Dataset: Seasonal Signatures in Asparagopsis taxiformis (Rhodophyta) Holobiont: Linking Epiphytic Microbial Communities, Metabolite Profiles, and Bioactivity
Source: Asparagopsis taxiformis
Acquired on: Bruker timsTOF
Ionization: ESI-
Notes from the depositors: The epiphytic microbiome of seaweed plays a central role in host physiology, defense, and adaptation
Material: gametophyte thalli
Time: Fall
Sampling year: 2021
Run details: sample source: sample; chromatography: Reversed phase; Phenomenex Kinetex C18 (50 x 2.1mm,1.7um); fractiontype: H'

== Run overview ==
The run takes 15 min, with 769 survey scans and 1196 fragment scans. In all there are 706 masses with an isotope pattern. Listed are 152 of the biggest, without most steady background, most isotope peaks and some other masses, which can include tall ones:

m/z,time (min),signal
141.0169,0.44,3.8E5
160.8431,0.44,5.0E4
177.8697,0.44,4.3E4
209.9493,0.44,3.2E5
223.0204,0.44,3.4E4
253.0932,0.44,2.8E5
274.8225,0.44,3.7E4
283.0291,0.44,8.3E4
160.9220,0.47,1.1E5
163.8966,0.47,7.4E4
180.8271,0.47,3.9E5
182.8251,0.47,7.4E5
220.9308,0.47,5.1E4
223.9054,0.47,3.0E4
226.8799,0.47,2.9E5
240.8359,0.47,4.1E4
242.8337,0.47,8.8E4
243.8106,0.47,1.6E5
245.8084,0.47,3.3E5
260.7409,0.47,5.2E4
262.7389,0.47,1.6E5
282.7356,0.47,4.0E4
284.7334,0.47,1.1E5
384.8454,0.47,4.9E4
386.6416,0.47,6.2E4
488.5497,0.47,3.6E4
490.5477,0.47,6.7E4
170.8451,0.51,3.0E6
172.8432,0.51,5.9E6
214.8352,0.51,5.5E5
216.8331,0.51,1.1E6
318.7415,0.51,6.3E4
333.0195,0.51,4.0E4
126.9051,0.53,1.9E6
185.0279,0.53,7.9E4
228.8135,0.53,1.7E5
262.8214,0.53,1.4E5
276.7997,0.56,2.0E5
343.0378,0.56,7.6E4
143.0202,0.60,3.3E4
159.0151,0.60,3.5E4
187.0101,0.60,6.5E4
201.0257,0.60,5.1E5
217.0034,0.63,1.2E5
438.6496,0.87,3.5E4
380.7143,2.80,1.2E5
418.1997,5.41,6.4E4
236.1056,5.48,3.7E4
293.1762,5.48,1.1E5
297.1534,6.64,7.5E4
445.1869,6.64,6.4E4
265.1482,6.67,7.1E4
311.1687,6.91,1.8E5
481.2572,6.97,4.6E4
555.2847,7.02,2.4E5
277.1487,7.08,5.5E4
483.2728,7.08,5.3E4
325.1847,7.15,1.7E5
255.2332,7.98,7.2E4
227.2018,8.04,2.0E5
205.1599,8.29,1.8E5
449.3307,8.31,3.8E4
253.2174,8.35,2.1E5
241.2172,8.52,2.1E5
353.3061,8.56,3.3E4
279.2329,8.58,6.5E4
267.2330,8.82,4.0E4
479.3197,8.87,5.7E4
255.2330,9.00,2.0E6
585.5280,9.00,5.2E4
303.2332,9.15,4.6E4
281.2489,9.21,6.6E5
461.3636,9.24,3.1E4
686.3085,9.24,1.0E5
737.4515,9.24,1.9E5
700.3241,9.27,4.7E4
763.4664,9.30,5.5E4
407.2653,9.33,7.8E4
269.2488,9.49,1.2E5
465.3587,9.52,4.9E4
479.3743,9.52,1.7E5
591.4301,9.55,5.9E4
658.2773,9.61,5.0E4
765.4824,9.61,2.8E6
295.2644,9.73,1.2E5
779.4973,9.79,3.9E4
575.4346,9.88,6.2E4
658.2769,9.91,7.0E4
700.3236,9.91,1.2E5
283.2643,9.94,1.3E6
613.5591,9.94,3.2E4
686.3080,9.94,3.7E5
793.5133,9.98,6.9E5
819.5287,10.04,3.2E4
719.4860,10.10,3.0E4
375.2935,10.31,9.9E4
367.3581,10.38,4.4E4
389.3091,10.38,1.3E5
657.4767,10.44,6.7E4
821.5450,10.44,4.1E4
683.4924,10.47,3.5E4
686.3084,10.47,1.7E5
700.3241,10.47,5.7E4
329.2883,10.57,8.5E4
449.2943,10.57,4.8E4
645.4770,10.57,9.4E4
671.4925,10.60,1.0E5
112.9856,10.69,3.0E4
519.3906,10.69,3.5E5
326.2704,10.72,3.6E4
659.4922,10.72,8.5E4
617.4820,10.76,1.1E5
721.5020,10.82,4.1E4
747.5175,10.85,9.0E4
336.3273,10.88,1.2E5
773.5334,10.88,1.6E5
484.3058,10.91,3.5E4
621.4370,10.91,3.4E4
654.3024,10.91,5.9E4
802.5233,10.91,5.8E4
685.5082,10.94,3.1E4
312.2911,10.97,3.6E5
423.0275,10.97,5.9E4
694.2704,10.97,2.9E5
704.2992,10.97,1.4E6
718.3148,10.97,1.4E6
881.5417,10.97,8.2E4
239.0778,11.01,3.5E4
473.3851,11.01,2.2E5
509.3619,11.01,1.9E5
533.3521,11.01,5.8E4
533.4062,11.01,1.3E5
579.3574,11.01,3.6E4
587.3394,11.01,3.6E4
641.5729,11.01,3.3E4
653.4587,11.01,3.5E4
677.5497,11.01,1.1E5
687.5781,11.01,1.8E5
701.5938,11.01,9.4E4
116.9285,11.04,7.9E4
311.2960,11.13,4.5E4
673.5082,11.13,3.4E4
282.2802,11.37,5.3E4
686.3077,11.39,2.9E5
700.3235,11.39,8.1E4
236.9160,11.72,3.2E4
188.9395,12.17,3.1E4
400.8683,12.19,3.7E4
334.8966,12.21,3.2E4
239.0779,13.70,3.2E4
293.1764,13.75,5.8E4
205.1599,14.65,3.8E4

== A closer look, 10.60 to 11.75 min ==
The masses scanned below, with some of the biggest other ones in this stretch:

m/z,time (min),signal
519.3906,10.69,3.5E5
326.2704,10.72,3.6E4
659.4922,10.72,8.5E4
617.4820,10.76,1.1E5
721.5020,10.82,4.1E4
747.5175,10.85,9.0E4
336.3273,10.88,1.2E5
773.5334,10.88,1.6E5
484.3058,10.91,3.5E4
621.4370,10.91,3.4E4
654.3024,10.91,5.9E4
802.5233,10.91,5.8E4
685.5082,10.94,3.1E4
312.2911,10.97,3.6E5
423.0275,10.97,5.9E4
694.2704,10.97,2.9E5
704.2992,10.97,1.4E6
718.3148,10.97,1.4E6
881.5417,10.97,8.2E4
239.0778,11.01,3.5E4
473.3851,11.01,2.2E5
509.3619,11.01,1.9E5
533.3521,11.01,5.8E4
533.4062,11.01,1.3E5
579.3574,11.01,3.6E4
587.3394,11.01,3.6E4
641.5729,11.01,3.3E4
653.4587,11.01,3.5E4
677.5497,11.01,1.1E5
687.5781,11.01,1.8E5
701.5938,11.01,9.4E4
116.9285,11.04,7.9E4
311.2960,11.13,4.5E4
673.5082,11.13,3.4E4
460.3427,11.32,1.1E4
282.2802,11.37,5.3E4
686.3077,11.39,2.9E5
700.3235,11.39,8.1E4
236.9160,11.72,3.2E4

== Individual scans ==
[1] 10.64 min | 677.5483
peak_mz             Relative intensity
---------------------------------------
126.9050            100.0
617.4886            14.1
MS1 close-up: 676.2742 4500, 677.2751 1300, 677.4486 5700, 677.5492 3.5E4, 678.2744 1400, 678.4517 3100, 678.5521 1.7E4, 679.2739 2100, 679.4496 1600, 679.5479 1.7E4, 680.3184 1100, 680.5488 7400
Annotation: Reads as inorganic or metal-containing ion. A better scan would help confirm this.

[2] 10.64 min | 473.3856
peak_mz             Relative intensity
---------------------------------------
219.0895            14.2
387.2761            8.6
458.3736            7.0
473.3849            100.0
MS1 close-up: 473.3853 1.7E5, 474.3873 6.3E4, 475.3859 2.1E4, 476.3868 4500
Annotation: Composition C27H53O6-; not identified further. A better scan would help confirm this.

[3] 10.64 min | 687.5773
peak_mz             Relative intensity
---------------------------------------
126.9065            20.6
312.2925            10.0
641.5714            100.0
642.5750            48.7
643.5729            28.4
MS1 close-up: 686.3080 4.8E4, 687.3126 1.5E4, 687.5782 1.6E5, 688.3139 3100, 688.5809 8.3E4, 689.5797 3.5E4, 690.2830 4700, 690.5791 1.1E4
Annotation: Reads as inorganic or metal-containing ion.

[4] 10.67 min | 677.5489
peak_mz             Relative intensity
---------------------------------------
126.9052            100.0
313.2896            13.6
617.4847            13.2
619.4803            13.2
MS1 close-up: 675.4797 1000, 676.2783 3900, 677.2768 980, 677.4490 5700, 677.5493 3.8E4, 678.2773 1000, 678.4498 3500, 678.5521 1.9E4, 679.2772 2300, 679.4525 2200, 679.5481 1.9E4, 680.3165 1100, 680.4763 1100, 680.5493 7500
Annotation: Reads as inorganic or metal-containing ion. A better scan would help confirm this.

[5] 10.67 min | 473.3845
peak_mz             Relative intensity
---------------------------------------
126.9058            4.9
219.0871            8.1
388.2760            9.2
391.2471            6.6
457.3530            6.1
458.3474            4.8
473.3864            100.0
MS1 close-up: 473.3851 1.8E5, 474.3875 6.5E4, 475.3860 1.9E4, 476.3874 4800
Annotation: Composition C27H53O6-; not identified further. A better scan would help confirm this.

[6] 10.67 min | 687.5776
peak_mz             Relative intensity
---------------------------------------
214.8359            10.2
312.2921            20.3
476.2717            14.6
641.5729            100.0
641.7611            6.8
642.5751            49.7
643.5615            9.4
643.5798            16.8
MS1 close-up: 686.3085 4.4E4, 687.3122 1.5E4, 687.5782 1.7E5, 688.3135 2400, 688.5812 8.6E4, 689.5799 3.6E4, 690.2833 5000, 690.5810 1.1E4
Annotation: Reads as inorganic or metal-containing ion.

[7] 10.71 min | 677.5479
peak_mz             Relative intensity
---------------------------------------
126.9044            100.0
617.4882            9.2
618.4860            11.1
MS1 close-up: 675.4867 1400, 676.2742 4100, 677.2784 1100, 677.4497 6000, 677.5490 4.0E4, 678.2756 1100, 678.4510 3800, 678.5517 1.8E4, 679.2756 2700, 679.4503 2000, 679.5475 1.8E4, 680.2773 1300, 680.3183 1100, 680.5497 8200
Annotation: Reads as inorganic or metal-containing ion. A better scan would help confirm this.

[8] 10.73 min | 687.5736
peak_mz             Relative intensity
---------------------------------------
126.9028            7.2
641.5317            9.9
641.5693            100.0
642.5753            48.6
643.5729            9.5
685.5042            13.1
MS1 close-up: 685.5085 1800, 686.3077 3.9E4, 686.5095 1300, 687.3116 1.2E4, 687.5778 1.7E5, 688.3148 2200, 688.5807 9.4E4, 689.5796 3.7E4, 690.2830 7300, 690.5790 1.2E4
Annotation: Reads as inorganic or metal-containing ion.

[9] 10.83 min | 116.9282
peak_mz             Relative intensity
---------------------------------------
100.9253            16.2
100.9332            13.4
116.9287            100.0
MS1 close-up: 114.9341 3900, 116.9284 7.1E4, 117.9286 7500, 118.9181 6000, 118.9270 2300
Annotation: Reads as inorganic or metal-containing ion. A better scan would help confirm this.

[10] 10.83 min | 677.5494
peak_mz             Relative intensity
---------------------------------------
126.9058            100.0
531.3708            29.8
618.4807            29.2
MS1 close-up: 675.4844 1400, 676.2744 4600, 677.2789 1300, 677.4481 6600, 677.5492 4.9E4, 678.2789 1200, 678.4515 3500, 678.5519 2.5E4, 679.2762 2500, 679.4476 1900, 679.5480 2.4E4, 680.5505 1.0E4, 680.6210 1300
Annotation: Ion formula probably C39H78ClO6-. This ion alone may not settle the call. Much of the strong signal is not assigned to this ion.

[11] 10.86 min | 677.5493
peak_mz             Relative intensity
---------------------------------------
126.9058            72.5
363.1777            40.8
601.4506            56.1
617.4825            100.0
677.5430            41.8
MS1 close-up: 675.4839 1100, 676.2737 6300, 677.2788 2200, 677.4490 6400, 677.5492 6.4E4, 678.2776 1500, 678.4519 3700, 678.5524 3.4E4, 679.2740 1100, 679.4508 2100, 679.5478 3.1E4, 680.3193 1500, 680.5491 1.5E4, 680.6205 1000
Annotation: Reads as inorganic or metal-containing ion. A better scan would help confirm this.

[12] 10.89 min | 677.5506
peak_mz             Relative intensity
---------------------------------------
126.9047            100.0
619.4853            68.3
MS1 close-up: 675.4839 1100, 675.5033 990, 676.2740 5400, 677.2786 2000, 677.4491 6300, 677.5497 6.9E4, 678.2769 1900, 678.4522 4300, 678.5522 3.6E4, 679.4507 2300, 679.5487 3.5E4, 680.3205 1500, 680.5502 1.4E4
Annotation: Ion formula probably C39H78ClO6-. This ion alone may not settle the call. Much of the strong signal is not assigned to this ion.

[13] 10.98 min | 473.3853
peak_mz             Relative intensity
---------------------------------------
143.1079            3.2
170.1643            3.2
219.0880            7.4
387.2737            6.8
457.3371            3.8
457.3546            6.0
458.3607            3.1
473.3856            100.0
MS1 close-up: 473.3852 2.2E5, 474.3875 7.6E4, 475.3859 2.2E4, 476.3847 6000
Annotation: Ion formula probably C27H53O6-.
Peak formulas, by exact mass:
143.1079: C8H15O2-
219.0880: C9H15O6-
457.3546: C26H49O6- loss of CH4
473.3856: precursor

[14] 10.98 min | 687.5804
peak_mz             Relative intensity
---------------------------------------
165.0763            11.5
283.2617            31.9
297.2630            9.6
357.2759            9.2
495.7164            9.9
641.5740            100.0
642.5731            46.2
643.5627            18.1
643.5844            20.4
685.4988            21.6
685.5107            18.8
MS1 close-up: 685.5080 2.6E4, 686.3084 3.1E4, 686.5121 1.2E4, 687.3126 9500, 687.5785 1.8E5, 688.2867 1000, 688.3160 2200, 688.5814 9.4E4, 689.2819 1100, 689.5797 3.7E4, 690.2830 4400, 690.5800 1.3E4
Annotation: Elutes with scan 10, and together they fit one molecule, C39H78O6, as [M+Cl]- there and [M+HCOO]- here. From this scan alone: Reads as inorganic or metal-containing ion.

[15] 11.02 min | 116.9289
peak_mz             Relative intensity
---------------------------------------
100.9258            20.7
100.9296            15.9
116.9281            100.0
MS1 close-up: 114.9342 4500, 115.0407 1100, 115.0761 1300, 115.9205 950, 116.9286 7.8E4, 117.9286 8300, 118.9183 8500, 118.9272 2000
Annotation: Reads as inorganic or metal-containing ion. A better scan would help confirm this.

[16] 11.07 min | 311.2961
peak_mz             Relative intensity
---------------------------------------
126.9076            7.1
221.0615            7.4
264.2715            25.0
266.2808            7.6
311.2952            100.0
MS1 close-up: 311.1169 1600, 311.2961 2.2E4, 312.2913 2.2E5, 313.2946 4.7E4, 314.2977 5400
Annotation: Ion formula probably C20H39O2-.

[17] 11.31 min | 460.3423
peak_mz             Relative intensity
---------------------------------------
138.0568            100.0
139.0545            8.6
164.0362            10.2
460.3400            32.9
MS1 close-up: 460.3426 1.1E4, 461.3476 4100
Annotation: Ion formula probably C28H46NO4-.
Possible structures for C28H47NO4 [M-H]- (probability):
CC(=CCOC(=O)CCC1=C(C)C(O)=NC1=O)CCCC(C)CCCC(C)CCCC(C)C 45%
not listed 55%
Peak formulas, by exact mass:
138.0568: C7H8NO2-
139.0545: C11H7-
164.0362: C8H6NO3-
460.3400: precursor

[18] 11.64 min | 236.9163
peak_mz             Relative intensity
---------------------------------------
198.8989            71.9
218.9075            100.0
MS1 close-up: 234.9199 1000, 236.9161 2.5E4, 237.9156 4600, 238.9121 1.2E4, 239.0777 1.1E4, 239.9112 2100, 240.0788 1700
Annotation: Reads as inorganic or metal-containing ion. A better scan would help confirm this.

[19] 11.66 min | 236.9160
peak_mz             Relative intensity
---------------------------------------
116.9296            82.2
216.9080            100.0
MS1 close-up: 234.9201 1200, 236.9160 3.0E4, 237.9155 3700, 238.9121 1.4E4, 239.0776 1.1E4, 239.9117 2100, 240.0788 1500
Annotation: Reads as inorganic or metal-containing ion. A better scan would help confirm this.

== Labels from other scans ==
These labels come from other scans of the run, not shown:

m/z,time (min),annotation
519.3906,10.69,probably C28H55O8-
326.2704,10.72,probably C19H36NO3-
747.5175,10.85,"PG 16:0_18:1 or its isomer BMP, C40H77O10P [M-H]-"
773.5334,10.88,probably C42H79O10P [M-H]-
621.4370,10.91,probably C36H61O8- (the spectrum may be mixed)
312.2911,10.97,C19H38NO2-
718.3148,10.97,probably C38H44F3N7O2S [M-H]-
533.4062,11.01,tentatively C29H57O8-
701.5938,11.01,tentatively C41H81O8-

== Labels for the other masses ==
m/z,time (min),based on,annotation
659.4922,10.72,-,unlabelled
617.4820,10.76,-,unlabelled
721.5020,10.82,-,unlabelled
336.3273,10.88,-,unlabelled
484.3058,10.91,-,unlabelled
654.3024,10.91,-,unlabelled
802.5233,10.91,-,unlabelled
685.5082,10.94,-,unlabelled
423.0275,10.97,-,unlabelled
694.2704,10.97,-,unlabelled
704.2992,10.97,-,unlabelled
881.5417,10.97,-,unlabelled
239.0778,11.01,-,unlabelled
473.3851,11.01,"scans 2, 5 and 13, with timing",probably [M-H]- of the molecule that gives 533.4062 (tentatively C27H54O6)
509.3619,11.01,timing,probably [M+Cl]- of the molecule that gives 533.4062 (tentatively C27H54O6)
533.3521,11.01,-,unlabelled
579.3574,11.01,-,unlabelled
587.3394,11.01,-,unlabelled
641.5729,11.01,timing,probably [M-H]- of the molecule that gives 701.5938 (tentatively C39H78O6)
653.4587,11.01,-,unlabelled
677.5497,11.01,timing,probably [M+Cl]- of the molecule that gives 701.5938 (tentatively C39H78O6)
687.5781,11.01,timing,probably [M+HCOO]- of the molecule that gives 701.5938 (tentatively C39H78O6)
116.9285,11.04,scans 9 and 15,probably an inorganic or metal-containing ion
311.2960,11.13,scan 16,tentatively C20H39O2-
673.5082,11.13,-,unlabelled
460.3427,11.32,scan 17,tentatively C28H46NO4-
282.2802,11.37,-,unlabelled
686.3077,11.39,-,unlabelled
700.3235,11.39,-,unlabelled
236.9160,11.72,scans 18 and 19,probably an inorganic or metal-containing ion

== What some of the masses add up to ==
- At 11.01 min, 3 masses probably come from one molecule, C27H54O6: 533.4062 [M+CH3COO]-, 473.3851 [M-H]- and 509.3619 [M+Cl]-.
- At 11.01 min, 4 masses probably come from one molecule, C39H78O6: 701.5938 [M+CH3COO]-, 641.5729 [M-H]-, 687.5781 [M+HCOO]- and 677.5497 [M+Cl]-.